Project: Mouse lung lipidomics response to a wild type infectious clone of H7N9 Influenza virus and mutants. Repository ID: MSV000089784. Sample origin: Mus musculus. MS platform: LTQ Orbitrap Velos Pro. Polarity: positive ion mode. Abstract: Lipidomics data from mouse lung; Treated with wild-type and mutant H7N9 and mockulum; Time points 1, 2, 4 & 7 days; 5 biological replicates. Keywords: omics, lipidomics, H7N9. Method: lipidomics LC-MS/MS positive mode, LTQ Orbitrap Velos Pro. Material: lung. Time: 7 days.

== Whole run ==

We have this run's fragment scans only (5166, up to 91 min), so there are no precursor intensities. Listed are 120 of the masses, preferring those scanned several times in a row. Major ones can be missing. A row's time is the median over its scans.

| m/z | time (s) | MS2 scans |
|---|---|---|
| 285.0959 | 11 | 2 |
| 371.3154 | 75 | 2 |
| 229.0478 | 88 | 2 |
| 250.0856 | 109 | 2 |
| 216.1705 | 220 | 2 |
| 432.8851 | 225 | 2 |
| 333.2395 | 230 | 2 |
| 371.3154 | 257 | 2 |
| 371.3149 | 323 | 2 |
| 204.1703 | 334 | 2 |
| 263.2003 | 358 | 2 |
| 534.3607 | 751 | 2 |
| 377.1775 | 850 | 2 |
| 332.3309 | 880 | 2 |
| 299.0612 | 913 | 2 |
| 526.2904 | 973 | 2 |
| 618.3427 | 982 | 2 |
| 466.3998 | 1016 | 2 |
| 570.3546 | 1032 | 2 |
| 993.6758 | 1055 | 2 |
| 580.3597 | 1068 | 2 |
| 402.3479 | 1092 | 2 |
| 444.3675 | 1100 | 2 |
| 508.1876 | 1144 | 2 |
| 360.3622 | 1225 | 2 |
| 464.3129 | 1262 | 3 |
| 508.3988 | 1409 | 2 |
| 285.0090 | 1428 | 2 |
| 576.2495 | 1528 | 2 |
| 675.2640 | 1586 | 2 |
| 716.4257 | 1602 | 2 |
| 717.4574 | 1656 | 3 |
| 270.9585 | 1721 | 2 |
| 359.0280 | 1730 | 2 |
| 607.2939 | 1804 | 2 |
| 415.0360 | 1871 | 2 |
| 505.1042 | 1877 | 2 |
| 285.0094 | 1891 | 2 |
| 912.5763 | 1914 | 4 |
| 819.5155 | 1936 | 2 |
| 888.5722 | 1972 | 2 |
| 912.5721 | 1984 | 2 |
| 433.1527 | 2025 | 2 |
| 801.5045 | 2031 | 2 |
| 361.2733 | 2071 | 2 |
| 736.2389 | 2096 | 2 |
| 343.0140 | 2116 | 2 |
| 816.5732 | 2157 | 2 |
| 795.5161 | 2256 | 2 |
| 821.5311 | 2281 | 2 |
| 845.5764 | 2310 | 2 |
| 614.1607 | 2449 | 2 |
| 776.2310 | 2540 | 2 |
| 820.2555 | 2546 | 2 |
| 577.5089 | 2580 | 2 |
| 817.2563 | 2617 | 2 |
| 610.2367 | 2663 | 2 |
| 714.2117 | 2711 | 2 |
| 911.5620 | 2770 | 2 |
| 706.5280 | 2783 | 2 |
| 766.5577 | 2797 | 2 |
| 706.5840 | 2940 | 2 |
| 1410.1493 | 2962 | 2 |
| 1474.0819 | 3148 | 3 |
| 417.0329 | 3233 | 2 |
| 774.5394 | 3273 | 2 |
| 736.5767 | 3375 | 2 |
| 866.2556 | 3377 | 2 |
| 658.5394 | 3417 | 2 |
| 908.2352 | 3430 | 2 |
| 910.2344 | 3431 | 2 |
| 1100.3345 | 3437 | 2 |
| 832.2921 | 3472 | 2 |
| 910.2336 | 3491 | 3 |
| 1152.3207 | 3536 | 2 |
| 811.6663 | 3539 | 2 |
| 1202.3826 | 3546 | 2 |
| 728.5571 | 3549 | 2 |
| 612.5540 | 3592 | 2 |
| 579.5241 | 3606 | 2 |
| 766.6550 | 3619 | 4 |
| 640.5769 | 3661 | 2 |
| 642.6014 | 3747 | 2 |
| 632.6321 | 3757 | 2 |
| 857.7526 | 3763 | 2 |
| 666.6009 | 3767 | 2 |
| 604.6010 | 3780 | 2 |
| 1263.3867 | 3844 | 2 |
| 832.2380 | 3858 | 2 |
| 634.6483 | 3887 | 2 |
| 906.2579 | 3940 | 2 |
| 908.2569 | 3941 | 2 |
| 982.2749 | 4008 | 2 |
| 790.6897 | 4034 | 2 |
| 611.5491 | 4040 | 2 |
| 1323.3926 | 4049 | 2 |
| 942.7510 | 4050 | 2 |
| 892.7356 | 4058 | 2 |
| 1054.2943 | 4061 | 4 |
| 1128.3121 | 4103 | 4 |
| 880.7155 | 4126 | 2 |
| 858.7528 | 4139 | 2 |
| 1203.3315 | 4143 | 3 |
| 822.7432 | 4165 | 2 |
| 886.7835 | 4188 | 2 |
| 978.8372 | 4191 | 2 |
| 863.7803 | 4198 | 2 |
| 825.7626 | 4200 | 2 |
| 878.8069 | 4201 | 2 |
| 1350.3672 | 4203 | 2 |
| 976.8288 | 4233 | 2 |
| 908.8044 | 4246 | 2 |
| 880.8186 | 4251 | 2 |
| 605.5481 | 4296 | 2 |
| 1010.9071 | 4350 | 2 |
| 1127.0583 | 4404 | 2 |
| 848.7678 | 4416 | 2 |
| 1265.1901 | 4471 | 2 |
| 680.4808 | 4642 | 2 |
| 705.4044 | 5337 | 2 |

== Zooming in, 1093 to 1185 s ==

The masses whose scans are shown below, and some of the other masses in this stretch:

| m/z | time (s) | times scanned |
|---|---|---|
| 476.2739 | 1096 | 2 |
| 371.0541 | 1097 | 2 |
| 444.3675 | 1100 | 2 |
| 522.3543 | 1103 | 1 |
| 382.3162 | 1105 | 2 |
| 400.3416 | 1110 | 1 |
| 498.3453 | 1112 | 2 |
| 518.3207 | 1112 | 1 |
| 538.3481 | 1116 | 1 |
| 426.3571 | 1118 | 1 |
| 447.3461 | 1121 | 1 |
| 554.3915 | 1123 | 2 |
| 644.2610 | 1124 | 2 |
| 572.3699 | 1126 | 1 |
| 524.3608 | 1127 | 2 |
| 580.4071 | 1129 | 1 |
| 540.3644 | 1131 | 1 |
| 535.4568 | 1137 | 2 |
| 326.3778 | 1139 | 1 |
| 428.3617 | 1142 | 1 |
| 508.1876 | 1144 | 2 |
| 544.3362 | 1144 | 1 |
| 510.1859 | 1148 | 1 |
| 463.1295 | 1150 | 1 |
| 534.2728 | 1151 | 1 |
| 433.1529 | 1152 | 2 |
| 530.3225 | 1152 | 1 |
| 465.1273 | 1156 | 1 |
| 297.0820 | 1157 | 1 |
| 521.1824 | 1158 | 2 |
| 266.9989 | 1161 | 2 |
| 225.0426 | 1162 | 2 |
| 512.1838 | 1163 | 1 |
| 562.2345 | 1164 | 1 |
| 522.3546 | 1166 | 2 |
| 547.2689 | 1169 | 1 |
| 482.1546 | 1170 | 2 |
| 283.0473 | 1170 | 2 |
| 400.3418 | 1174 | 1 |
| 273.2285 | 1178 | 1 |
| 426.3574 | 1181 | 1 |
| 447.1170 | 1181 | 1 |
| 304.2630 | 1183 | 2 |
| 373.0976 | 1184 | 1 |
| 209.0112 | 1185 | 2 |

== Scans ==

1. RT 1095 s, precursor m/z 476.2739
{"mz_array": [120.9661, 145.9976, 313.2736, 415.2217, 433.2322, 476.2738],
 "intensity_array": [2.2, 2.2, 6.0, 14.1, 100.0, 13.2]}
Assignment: Ion C21H44NNaO7P+, likely [M+Na]+ of C21H44NO7P; structure open. Confidence 0.99. Class: Glycerophospholipids.
Peak assignments: 313.2736: C19H37O3+; 415.2217: C19H37NaO6P+ (loss of C2H7NO); 433.2322: C19H39NaO7P+ (loss of C2H5N); 476.2738: C21H44NNaO7P+ precursor

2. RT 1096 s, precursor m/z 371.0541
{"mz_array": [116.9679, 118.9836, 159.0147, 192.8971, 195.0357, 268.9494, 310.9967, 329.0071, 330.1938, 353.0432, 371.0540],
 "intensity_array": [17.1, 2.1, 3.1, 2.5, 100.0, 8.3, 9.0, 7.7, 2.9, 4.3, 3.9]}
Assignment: Likely metal adduct ion. Confidence 0.78.

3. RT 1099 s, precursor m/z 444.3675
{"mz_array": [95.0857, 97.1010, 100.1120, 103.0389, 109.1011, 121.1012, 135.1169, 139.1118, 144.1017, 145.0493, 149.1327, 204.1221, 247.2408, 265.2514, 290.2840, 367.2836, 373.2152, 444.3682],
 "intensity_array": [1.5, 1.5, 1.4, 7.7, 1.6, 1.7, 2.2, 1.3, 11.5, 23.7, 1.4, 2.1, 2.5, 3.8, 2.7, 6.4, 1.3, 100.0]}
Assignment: A weak lead: CAR 18:0;O, C25H49NO5, [M+H]+. Confidence 0.68.
Peak assignments: 95.0857: C7H11+; 97.1010: C7H13+; 100.1120: C6H14N+; 103.0389: C4H7O3+; 109.1011: C8H13+; 121.1012: C9H13+; 135.1169: C10H15+; 139.1118: C9H15O+; 144.1017: C7H14NO2+; 145.0493: C6H9O4+; 149.1327: C11H17+; 204.1221: C9H18NO4+; 265.2514: C18H33O+; 367.2836: C22H39O4+; 444.3682: C25H50NO5+ precursor

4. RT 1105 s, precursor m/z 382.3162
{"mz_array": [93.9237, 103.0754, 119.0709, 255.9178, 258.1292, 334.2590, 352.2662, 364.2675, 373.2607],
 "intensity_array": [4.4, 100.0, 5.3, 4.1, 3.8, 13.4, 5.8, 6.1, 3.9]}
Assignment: By mass alone: 119.0709 C5H11O3+, 103.0754 C5H11O2+. No formula scored well. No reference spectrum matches.

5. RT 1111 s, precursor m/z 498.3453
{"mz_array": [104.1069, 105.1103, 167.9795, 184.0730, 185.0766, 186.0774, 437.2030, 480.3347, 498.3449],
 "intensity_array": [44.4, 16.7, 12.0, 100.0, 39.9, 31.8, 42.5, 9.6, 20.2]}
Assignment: Tentative composition C24H51NO7P+. The selected precursor is its M+2 isotope peak. Confidence 0.82.

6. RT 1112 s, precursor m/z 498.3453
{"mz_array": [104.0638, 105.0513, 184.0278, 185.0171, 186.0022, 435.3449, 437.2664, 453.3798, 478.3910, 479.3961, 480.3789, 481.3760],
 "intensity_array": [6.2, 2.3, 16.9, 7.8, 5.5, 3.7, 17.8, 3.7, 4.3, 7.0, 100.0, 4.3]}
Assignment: Tentative composition C24H51NO7P+. The selected precursor is its M+2 isotope peak.

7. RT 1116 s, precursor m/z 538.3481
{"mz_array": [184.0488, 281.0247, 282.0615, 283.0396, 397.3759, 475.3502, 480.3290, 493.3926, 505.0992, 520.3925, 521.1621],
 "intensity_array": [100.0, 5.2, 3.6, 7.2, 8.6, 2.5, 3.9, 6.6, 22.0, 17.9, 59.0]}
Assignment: Tentative composition C26H53NO8P+. Confidence 0.56.

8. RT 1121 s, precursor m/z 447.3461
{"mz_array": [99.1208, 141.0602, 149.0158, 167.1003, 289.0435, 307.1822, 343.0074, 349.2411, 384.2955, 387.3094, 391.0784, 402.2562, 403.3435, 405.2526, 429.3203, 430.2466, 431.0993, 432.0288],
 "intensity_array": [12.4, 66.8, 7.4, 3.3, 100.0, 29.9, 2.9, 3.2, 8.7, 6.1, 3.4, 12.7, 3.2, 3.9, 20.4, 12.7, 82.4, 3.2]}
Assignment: Tentative composition C28H47O4+. This scan alone may not settle the call. Some main peaks are unassigned, so the spectrum may be mixed.

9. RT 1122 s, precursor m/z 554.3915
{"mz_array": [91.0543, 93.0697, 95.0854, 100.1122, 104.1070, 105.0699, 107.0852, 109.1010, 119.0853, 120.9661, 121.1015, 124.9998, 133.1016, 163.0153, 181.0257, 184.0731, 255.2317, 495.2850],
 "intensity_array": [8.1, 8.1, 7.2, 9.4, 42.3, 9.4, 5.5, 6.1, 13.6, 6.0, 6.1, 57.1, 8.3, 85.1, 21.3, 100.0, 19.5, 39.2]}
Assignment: By mass alone: 133.1016 C10H13+, 121.1015 C9H13+, 119.0853 C9H11+, 109.1010 C8H13+, 107.0852 C8H11+, 105.0699 C8H9+, 104.1070 C5H14NO+, 100.1122 C6H14N+, 95.0854 C7H11+, 93.0697 C7H9+, 91.0543 C7H7+. No formula scored well. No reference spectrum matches.

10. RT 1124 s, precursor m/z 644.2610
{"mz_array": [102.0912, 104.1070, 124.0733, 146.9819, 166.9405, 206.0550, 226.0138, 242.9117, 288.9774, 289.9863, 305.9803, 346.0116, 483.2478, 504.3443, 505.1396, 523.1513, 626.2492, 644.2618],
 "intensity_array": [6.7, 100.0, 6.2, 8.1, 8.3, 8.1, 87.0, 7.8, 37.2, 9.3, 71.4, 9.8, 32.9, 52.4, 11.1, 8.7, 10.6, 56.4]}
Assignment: By mass alone: 104.1070 C5H14NO+, 102.0912 C5H12NO+. No formula scored well. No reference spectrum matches.

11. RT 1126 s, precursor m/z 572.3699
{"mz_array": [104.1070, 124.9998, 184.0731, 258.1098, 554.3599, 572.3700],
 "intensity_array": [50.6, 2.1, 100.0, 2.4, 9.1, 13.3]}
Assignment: Fragments are those of a lysophosphatidylcholine. Mass fits LPC 22:4, C30H54NO7P, as [M+H]+.
Peak assignments: 104.1070: C5H14NO+; 184.0731: C5H15NO4P+; 554.3599: C30H53NO6P+ (loss of H2O); 572.3700: C30H55NO7P+ precursor

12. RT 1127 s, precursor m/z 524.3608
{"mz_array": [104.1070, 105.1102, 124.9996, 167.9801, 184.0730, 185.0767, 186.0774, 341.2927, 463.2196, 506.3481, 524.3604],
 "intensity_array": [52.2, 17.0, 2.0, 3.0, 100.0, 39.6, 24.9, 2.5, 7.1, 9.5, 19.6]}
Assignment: Tentative composition C26H53NO7P+. Confidence 0.87. Class: Glycerophospholipids. The selected precursor is its M+2 isotope peak.

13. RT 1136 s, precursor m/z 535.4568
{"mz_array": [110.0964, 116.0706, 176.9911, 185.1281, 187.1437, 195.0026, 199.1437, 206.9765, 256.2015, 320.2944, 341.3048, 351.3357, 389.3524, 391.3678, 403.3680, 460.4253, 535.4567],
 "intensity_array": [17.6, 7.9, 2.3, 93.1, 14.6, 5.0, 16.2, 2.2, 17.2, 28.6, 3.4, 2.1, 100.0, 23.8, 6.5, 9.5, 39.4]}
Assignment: By mass alone: 116.0706 C5H10NO2+, 110.0964 C7H12N+. Tentative formulas, best first: C31H59N4O3+, score 0.24. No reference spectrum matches.

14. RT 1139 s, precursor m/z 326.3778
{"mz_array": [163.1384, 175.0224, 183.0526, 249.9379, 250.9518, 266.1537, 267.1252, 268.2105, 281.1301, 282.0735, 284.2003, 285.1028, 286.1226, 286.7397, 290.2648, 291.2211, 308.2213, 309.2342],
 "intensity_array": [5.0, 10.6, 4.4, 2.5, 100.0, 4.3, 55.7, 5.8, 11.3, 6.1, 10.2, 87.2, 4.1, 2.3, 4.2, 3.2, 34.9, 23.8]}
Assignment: Tentative composition C22H48N+. Some main peaks are unassigned, so the spectrum may be mixed.

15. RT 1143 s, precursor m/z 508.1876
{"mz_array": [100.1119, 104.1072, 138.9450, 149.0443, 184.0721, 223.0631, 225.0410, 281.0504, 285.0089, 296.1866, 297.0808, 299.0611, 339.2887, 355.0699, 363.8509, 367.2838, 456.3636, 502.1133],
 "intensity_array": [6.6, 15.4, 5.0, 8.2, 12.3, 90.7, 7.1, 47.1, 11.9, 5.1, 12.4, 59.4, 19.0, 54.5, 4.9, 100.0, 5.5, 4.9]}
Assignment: By mass alone: 104.1072 C5H14NO+, 100.1119 C6H14N+. No formula scored well. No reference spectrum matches.

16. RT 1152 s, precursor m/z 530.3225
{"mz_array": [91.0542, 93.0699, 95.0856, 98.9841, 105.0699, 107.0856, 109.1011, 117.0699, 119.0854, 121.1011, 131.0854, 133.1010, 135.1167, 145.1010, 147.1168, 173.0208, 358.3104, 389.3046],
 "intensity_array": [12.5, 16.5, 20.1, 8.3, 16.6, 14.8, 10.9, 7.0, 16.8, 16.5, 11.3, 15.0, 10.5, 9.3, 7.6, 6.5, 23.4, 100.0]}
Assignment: Level 3: LPE 22:4 | C27H48NO7P | [M+H]+.
Peak assignments: 91.0542: C7H7+; 93.0699: C7H9+; 95.0856: C7H11+; 98.9841: H4O4P+; 105.0699: C8H9+; 107.0856: C8H11+; 109.1011: C8H13+; 117.0699: C9H9+; 119.0854: C9H11+; 121.1011: C9H13+; 131.0854: C10H11+; 133.1010: C10H13+; 135.1167: C10H15+; 145.1010: C11H13+; 147.1168: C11H15+; 173.0208: C3H10O6P+; 358.3104: C24H40NO+; 389.3046: C25H41O3+

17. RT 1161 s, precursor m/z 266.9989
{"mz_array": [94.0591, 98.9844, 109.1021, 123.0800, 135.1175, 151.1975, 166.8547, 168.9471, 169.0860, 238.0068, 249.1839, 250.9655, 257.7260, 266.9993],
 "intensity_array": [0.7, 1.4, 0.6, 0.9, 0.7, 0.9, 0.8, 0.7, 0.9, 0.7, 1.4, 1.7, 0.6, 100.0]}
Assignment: Likely inorganic or metal-containing ion. This scan alone may not settle the call. Confidence 0.78.

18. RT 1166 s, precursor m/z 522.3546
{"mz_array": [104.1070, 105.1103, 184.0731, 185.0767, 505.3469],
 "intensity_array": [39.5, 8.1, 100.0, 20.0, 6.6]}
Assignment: [M+H]+ of LPC 18:1, C26H52NO7P (rule-based lipid annotation). Double-bond position and branching are not determined.
Peak assignments: 104.1070: C5H14NO+; 184.0731: C5H15NO4P+

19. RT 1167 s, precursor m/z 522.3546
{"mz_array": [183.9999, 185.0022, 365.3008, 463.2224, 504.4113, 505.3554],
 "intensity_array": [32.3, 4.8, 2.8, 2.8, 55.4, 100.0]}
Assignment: The ion is C26H53NO7P+. This scan alone may not settle the call.

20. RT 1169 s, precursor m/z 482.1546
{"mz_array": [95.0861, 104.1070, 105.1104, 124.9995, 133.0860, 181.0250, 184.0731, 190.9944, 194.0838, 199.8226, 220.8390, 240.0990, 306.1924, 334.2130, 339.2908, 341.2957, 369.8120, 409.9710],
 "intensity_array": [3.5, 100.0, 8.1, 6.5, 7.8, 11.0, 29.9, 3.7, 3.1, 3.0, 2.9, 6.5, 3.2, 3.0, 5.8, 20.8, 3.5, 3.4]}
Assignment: By mass alone: 133.0860 C6H13O3+, 104.1070 C5H14NO+. No formula scored well. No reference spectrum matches.

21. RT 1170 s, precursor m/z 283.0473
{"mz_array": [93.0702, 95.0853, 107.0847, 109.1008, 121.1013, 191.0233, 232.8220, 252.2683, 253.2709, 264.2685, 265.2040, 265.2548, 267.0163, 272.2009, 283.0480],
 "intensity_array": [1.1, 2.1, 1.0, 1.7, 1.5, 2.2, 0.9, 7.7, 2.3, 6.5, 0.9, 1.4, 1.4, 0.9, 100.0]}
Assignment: By mass alone: 107.0847 C8H11+, 95.0853 C7H11+, 93.0702 C7H9+. No formula scored well. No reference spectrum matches.

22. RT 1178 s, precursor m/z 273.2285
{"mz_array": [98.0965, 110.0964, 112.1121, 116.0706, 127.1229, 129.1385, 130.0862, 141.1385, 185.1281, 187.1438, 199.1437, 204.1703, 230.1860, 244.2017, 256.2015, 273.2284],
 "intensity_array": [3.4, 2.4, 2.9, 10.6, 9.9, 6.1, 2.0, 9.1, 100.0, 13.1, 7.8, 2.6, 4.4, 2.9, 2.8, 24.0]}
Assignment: Ion C13H29N4O2+, likely [M+H]+ of C13H28N4O2; structure open. Confidence 0.70.
Peak assignments: 116.0706: C5H10NO2+; 127.1229: C7H15N2+; 129.1385: C7H17N2+; 141.1385: C8H17N2+; 185.1281: C9H17N2O2+ (loss of C4H12N2); 187.1438: C9H19N2O2+ (loss of C4H10N2); 199.1437: C10H19N2O2+ (loss of C3H10N2); 230.1860: C11H24N3O2+ (loss of C2H5N); 273.2284: C13H29N4O2+ precursor

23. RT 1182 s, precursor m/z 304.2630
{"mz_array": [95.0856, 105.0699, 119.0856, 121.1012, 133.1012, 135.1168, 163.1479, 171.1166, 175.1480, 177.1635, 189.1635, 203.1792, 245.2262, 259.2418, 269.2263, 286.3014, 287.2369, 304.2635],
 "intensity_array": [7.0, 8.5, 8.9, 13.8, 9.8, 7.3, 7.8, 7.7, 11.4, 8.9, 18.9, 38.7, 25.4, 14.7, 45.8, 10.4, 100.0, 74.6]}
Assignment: The ion is C20H34NO+. Confidence 1.00. Class: Fatty Acyls.
Peak assignments: 95.0856: C7H11+; 105.0699: C8H9+; 119.0856: C9H11+; 121.1012: C9H13+; 133.1012: C10H13+; 135.1168: C10H15+; 163.1479: C12H19+; 175.1480: C13H19+; 177.1635: C13H21+; 189.1635: C14H21+; 203.1792: C15H23+; 245.2262: C18H29+ (loss of C2H5NO); 259.2418: C19H31+ (loss of CH3NO); 269.2263: C20H29+ (loss of H2O + NH3); 287.2369: C20H31O+ (loss of NH3); 304.2635: C20H34NO+ precursor

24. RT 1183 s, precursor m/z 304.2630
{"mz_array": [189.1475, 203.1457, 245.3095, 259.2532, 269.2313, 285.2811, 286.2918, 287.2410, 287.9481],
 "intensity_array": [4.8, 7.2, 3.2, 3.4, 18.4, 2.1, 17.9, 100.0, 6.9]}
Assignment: The ion is C20H34NO+. This scan alone may not settle the call.

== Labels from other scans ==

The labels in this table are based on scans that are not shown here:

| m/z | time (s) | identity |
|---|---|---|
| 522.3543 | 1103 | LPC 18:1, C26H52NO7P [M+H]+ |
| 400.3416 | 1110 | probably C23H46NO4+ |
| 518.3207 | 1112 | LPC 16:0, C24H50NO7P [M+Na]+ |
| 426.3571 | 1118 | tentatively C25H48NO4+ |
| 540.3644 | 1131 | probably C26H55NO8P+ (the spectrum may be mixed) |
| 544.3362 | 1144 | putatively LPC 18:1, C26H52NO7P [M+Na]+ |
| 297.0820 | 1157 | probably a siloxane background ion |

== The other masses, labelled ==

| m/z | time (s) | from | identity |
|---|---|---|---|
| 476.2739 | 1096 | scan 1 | probably C21H44NO7P [M+Na]+ |
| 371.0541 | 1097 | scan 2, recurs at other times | probably a metal adduct ion (perhaps background, or a peak's tail) |
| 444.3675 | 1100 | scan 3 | tentatively CAR 18:0;O, C25H49NO5 [M+H]+ |
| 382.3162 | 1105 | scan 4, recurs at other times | unknown (perhaps background, or a peak's tail) |
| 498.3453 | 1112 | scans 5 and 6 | perhaps an isotope peak of C24H51NO7P+ |
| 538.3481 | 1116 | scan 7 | tentatively C26H53NO8P+ |
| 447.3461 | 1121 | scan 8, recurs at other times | tentatively C28H47O4+ (the spectrum may be mixed) (perhaps background, or a peak's tail) |
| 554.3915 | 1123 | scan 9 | unknown |
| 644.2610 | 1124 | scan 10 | unknown |
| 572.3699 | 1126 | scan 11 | LPC 22:4, C30H54NO7P [M+H]+ |
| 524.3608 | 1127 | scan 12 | perhaps an isotope peak of C26H53NO7P+ |
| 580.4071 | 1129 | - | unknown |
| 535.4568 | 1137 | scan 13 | unknown |
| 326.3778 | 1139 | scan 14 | tentatively C22H48N+ (the spectrum may be mixed) |
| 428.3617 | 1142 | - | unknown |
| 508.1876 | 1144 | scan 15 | unknown |
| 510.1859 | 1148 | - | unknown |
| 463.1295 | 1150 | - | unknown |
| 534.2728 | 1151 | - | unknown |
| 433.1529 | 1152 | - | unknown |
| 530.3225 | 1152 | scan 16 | LPE 22:4, C27H48NO7P [M+H]+ |
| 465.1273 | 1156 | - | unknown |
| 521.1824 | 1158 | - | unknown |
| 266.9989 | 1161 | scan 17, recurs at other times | probably an inorganic or metal-containing ion (perhaps background, or a peak's tail) |
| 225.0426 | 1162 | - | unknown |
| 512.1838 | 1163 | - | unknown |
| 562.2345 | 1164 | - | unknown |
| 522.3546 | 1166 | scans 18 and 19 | LPC 18:1, C26H52NO7P [M+H]+ |
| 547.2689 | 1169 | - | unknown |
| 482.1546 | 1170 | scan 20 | unknown |
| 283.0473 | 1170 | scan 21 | unknown |
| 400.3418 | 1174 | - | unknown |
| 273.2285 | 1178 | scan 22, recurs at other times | probably C13H28N4O2 [M+H]+ (perhaps background, or a peak's tail) |
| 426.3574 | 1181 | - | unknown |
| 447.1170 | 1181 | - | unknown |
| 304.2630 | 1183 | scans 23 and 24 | C20H34NO+ |
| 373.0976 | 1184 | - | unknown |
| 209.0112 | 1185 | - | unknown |